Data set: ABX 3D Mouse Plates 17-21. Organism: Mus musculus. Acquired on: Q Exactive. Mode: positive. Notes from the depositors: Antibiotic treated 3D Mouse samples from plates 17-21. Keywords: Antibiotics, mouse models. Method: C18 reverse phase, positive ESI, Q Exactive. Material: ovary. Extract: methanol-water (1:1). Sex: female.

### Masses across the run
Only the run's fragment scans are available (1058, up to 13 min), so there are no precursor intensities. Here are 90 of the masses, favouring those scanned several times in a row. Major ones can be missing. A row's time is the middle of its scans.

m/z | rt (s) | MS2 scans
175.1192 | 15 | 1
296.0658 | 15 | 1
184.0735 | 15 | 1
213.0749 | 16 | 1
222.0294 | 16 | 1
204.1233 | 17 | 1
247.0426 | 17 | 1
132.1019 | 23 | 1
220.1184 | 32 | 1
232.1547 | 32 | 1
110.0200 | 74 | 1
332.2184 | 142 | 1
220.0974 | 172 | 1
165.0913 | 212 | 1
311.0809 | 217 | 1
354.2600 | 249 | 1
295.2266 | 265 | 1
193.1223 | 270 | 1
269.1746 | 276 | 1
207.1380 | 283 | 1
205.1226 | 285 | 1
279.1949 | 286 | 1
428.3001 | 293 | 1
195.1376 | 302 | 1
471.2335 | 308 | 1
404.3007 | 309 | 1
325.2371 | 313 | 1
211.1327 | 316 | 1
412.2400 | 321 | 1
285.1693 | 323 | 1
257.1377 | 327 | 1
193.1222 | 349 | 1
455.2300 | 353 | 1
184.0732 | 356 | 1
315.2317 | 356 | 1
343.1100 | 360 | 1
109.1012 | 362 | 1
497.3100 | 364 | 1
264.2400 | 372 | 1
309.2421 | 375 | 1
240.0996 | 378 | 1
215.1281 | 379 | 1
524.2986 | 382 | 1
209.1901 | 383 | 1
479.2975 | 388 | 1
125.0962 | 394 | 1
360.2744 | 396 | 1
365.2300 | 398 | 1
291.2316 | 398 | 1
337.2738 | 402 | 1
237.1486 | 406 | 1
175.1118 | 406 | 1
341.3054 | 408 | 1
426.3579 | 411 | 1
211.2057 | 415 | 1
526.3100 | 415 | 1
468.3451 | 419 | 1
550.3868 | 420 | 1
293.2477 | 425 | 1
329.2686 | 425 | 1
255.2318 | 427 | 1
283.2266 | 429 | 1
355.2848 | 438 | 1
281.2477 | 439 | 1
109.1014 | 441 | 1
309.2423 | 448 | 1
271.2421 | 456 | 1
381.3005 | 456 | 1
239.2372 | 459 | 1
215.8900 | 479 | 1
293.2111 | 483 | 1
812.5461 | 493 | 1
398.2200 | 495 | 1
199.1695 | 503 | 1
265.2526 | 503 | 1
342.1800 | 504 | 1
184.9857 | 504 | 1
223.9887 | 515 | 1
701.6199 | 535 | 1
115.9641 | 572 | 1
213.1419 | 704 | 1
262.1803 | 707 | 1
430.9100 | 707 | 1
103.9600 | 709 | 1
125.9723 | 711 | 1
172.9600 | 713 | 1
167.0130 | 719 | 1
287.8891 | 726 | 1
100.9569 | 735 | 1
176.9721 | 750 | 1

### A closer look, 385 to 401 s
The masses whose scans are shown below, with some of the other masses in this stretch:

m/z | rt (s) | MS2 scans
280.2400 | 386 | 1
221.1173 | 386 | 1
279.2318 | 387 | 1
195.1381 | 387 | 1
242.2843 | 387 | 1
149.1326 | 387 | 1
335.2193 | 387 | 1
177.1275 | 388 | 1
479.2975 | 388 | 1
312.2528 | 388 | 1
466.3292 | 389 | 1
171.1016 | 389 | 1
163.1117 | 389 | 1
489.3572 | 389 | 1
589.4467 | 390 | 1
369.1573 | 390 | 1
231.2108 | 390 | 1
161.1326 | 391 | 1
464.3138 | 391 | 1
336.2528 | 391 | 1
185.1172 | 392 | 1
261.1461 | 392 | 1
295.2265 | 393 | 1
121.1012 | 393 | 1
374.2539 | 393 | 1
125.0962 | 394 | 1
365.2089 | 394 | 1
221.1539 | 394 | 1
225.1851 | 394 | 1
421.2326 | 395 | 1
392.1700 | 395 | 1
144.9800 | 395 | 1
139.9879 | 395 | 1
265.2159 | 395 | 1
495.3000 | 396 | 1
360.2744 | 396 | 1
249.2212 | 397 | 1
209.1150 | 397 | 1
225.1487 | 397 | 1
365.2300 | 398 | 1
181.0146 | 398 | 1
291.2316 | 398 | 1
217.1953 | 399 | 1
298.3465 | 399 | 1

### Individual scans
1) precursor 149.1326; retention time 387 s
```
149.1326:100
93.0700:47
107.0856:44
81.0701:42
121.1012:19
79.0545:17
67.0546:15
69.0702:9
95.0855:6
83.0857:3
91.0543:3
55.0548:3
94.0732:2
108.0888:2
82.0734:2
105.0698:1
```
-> Ion formula C11H17+; adduct and structure open.
Peaks: m/z 149.1326 C11H17+ precursor; m/z 121.1012 C9H13+; m/z 107.0856 C8H11+; m/z 95.0855 C7H11+; m/z 93.0700 C7H9+; m/z 91.0543 C7H7+; m/z 83.0857 C6H11+; m/z 81.0701 C6H9+; m/z 79.0545 C6H7+; m/z 69.0702 C5H9+; m/z 67.0546 C5H7+; m/z 55.0548 C4H7+

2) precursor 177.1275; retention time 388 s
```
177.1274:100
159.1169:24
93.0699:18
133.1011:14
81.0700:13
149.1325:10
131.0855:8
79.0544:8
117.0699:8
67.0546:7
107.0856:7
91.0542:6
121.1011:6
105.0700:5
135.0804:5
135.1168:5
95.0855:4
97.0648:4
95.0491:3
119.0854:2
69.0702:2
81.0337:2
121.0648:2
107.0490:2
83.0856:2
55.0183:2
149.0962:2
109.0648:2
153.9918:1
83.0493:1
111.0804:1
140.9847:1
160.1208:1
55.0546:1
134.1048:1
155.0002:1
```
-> Ion formula C12H17O+; adduct and structure open.
Peaks: m/z 177.1274 C12H17O+ precursor; m/z 159.1169 C12H15+; m/z 149.1325 C11H17+; m/z 149.0962 C10H13O+; m/z 135.1168 C10H15+; m/z 135.0804 C9H11O+; m/z 133.1011 C10H13+; m/z 131.0855 C10H11+; m/z 121.1011 C9H13+; m/z 121.0648 C8H9O+; m/z 119.0854 C9H11+; m/z 117.0699 C9H9+; m/z 111.0804 C7H11O+; m/z 109.0648 C7H9O+; m/z 107.0856 C8H11+; m/z 107.0490 C7H7O+; m/z 105.0700 C8H9+; m/z 97.0648 C6H9O+; m/z 95.0855 C7H11+; m/z 95.0491 C6H7O+; m/z 93.0699 C7H9+; m/z 91.0542 C7H7+; m/z 83.0856 C6H11+; m/z 83.0493 C5H7O+; m/z 81.0700 C6H9+; m/z 81.0337 C5H5O+; m/z 79.0544 C6H7+; m/z 69.0702 C5H9+; m/z 67.0546 C5H7+; m/z 55.0546 C4H7+; m/z 55.0183 C3H3O+

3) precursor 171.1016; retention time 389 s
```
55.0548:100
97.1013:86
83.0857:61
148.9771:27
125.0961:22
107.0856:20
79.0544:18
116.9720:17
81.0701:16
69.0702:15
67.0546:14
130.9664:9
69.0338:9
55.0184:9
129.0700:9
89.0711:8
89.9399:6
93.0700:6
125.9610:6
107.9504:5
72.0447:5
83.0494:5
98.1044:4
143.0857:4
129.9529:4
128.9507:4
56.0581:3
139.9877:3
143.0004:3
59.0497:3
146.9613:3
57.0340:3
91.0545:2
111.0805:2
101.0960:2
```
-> Ion formula C9H15O3+; adduct and structure open. Likely class: Lactones.
Peaks: m/z 125.0961 C8H13O+; m/z 107.0856 C8H11+; m/z 97.1013 C7H13+; m/z 93.0700 C7H9+; m/z 83.0857 C6H11+; m/z 83.0494 C5H7O+; m/z 81.0701 C6H9+; m/z 79.0544 C6H7+; m/z 69.0702 C5H9+; m/z 69.0338 C4H5O+; m/z 67.0546 C5H7+; m/z 55.0548 C4H7+; m/z 55.0184 C3H3O+

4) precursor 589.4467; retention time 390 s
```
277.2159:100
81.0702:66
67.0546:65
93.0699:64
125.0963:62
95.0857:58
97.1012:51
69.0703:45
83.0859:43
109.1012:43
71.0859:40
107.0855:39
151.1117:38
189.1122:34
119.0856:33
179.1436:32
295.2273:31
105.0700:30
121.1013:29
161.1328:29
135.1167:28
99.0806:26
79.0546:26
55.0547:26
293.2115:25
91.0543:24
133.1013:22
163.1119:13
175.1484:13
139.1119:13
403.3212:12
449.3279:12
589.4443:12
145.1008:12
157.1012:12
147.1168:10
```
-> Ion formula C36H61O6+; adduct and structure open.
Peaks: m/z 589.4443 C36H61O6+ precursor; m/z 449.3279 C27H45O5+; m/z 403.3212 C26H43O3+; m/z 295.2273 C18H31O3+; m/z 293.2115 C18H29O3+; m/z 277.2159 C18H29O2+; m/z 189.1122 C9H17O4+; m/z 179.1436 C12H19O+; m/z 175.1484 C13H19+; m/z 163.1119 C11H15O+; m/z 161.1328 C12H17+; m/z 157.1012 C12H13+; m/z 151.1117 C10H15O+; m/z 147.1168 C11H15+; m/z 145.1008 C11H13+; m/z 139.1119 C9H15O+; m/z 135.1167 C10H15+; m/z 133.1013 C10H13+; m/z 125.0963 C8H13O+; m/z 121.1013 C9H13+; m/z 119.0856 C9H11+; m/z 109.1012 C8H13+; m/z 107.0855 C8H11+; m/z 105.0700 C8H9+; m/z 99.0806 C6H11O+; m/z 97.1012 C7H13+; m/z 95.0857 C7H11+; m/z 93.0699 C7H9+; m/z 91.0543 C7H7+; m/z 83.0859 C6H11+; m/z 81.0702 C6H9+; m/z 79.0546 C6H7+; m/z 71.0859 C5H11+; m/z 69.0703 C5H9+; m/z 67.0546 C5H7+; m/z 55.0547 C4H7+

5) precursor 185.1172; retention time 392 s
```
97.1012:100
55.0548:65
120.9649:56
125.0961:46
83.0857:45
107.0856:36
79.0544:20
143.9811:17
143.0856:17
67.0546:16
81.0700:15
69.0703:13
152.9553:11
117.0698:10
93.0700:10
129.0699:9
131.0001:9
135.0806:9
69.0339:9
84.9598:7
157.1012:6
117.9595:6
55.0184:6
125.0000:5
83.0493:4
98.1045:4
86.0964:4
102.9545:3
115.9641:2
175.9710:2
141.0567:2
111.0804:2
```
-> Ion formula C10H17O3+; adduct and structure open.
Peaks: m/z 135.0806 C9H11O+; m/z 125.0961 C8H13O+; m/z 117.0698 C9H9+; m/z 107.0856 C8H11+; m/z 97.1012 C7H13+; m/z 93.0700 C7H9+; m/z 83.0857 C6H11+; m/z 83.0493 C5H7O+; m/z 81.0700 C6H9+; m/z 79.0544 C6H7+; m/z 69.0703 C5H9+; m/z 69.0339 C4H5O+; m/z 67.0546 C5H7+; m/z 55.0548 C4H7+; m/z 55.0184 C3H3O+

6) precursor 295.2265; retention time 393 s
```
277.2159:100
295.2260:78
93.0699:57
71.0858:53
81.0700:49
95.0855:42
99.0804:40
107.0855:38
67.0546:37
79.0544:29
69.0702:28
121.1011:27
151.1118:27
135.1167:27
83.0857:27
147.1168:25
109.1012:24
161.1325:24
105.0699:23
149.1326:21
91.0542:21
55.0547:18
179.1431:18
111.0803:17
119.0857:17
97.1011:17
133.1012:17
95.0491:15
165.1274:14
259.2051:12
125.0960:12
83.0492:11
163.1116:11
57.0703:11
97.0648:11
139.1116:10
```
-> Ion formula C18H31O3+; adduct and structure open. Likely class: Fatty Acyls.
Peaks: m/z 295.2260 C18H31O3+ precursor; m/z 277.2159 C18H29O2+; m/z 259.2051 C18H27O+; m/z 179.1431 C12H19O+; m/z 165.1274 C11H17O+; m/z 163.1116 C11H15O+; m/z 161.1325 C12H17+; m/z 151.1118 C10H15O+; m/z 149.1326 C11H17+; m/z 147.1168 C11H15+; m/z 139.1116 C9H15O+; m/z 135.1167 C10H15+; m/z 133.1012 C10H13+; m/z 125.0960 C8H13O+; m/z 121.1011 C9H13+; m/z 119.0857 C9H11+; m/z 111.0803 C7H11O+; m/z 109.1012 C8H13+; m/z 107.0855 C8H11+; m/z 105.0699 C8H9+; m/z 99.0804 C6H11O+; m/z 97.1011 C7H13+; m/z 97.0648 C6H9O+; m/z 95.0855 C7H11+; m/z 95.0491 C6H7O+; m/z 93.0699 C7H9+; m/z 91.0542 C7H7+; m/z 83.0857 C6H11+; m/z 83.0492 C5H7O+; m/z 81.0700 C6H9+; m/z 79.0544 C6H7+; m/z 71.0858 C5H11+; m/z 69.0702 C5H9+; m/z 67.0546 C5H7+; m/z 57.0703 C4H9+; m/z 55.0547 C4H7+

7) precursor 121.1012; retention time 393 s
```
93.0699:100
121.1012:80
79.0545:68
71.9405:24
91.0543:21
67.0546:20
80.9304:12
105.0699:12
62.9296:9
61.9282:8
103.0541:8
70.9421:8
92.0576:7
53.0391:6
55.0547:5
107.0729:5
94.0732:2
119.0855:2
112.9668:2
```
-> Ion formula C9H13+; adduct and structure open.
Peaks: m/z 121.1012 C9H13+ precursor; m/z 105.0699 C8H9+; m/z 93.0699 C7H9+; m/z 91.0543 C7H7+; m/z 79.0545 C6H7+; m/z 67.0546 C5H7+; m/z 55.0547 C4H7+; m/z 53.0391 C4H5+
Possible structures for C9H14O [M+H-H2O]+ (probability): cyclonona-2,6-dien-1-ol, OC1C=CCCC=CCC1: 0.06; nona-3,5,7-trien-2-ol, CC=CC=CC=CC(C)O: 0.03; other: 0.91

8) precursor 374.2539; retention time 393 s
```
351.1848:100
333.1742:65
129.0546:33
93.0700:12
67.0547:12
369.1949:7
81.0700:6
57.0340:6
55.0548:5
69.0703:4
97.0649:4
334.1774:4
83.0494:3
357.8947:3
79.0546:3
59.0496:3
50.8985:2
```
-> Low-mass fragments fit 129.0546 C6H9O3+, 93.0700 C7H9+, 81.0700 C6H9+, 67.0547 C5H7+, 57.0340 C3H5O+, 55.0548 C4H7+.

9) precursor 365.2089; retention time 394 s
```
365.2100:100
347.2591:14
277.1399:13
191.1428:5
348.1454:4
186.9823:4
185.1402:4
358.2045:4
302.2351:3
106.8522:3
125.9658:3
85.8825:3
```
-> Best ion formula, uncertain: C22H30NaO3+. A better scan would help confirm this.

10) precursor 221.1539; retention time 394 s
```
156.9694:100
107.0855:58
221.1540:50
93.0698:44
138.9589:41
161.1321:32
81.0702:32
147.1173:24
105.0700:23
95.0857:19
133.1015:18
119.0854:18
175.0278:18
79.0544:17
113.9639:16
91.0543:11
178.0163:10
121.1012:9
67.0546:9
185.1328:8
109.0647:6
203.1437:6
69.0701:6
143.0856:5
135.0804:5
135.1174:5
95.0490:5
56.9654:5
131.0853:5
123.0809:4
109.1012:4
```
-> Ion formula C14H21O2+; adduct and structure open.
Peaks: m/z 221.1540 C14H21O2+ precursor; m/z 203.1437 C14H19O+; m/z 185.1328 C14H17+; m/z 161.1321 C12H17+; m/z 147.1173 C11H15+; m/z 143.0856 C11H11+; m/z 135.1174 C10H15+; m/z 135.0804 C9H11O+; m/z 133.1015 C10H13+; m/z 131.0853 C10H11+; m/z 123.0809 C8H11O+; m/z 121.1012 C9H13+; m/z 119.0854 C9H11+; m/z 109.1012 C8H13+; m/z 109.0647 C7H9O+; m/z 107.0855 C8H11+; m/z 105.0700 C8H9+; m/z 95.0857 C7H11+; m/z 95.0490 C6H7O+; m/z 93.0698 C7H9+; m/z 91.0543 C7H7+; m/z 81.0702 C6H9+; m/z 79.0544 C6H7+; m/z 69.0701 C5H9+; m/z 67.0546 C5H7+

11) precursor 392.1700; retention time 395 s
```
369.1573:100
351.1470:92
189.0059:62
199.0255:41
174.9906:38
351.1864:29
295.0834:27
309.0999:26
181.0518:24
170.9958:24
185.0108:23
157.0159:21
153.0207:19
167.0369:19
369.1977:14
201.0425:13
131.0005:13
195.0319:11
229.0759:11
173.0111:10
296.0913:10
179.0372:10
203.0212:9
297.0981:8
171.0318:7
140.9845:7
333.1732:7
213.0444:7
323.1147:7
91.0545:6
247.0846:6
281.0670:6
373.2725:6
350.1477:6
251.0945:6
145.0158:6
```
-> Low-mass fragments fit 91.0545 C7H7+.

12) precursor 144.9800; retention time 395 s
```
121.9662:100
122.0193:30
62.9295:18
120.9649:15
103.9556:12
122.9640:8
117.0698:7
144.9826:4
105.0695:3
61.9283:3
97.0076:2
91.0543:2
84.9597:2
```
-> Reads as inorganic or metal-containing ion.

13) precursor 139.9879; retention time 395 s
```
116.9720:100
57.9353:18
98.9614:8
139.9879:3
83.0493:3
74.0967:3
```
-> Reads as inorganic or metal-containing ion. A better scan would help confirm this.

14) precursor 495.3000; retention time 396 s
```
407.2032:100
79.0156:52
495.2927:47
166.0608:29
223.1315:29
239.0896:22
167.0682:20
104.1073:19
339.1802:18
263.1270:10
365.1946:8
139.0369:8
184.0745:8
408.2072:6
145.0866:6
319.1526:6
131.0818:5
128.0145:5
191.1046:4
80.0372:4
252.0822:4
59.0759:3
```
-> Low-mass fragments fit 145.0866 C7H13O3+, 104.1073 C5H14NO+.

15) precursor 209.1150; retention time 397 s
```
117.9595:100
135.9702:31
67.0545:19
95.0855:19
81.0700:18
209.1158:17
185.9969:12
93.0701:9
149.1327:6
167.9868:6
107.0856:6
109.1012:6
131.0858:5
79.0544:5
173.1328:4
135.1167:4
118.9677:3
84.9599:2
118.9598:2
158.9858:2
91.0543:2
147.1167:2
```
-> Ion formula C10H18NaO3+; adduct and structure open. Another ion of the same compound would help confirm this. Some main peaks are unassigned, so the spectrum may be mixed.

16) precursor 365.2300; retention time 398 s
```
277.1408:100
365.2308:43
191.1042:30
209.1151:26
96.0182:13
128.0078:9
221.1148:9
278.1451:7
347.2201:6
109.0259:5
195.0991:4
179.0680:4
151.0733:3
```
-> Tentatively the lipid FA 18:2;O3 methyl ester (C19H34O5, [M+Na]+). A better scan would help confirm this.
Peaks: m/z 365.2308 C19H34NaO5+ precursor; m/z 347.2201 C19H32NaO4+; m/z 277.1408 C14H22NaO4+; m/z 221.1148 C11H18NaO3+; m/z 209.1151 C10H18NaO3+; m/z 195.0991 C9H16NaO3+; m/z 191.1042 C10H16NaO2+; m/z 179.0680 C8H12NaO3+; m/z 109.0259 C4H6NaO2+

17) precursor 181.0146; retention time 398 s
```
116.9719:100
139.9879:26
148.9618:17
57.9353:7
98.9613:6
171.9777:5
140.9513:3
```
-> Reads as inorganic or metal-containing ion.

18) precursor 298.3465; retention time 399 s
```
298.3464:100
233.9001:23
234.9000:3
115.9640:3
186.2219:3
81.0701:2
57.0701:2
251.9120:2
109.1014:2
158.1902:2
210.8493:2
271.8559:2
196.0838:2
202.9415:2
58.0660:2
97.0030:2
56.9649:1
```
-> Best ion formula, uncertain: C20H44N+. A better scan would help confirm this.

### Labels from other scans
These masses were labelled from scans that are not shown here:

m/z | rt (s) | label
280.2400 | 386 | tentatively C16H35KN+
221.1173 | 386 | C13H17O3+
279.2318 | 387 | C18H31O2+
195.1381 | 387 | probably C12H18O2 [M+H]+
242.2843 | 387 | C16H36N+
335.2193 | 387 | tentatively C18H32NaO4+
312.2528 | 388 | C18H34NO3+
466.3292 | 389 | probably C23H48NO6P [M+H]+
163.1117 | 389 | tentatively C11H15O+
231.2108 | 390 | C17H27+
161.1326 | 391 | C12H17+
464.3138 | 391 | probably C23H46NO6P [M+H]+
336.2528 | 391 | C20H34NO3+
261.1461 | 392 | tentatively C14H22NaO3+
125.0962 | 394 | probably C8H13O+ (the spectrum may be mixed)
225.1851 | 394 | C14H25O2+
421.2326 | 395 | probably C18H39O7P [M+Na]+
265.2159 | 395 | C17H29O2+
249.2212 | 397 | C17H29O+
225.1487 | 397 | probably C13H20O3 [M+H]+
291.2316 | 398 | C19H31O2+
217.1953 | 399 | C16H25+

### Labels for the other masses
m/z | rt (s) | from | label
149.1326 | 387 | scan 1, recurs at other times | C11H17+ (perhaps background, or a peak's tail)
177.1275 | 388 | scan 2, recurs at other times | C12H17O+ (perhaps background, or a peak's tail)
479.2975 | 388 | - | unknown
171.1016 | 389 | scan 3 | C9H15O3+
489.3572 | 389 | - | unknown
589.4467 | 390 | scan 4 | C36H61O6+
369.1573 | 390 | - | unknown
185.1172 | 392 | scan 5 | C10H17O3+
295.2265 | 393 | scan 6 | C18H31O3+
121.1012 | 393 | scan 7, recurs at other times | C9H13+ (perhaps background, or a peak's tail)
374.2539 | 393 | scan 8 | unknown
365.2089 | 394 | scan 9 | tentatively C22H30NaO3+
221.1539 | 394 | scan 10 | C14H21O2+
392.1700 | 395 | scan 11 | unknown
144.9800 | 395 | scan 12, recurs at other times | probably an inorganic or metal-containing ion (perhaps background, or a peak's tail)
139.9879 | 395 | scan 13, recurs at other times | probably an inorganic or metal-containing ion (perhaps background, or a peak's tail)
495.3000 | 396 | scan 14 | unknown
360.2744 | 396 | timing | probably [M+NH4]+ of the molecule that gives 365.2300 (tentatively FA 18:2;O3 methyl ester)
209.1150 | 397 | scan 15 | probably C10H18NaO3+ (the spectrum may be mixed)
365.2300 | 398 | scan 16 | tentatively FA 18:2;O3 methyl ester, C19H34O5 [M+Na]+
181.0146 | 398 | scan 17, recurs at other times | probably an inorganic or metal-containing ion (perhaps background, or a peak's tail)
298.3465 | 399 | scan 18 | tentatively C20H44N+

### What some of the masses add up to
- At 398 s, 2 masses probably come from one molecule, tentatively FA 18:2;O3 methyl ester (C19H34O5): 365.2300 [M+Na]+ and 360.2744 [M+NH4]+.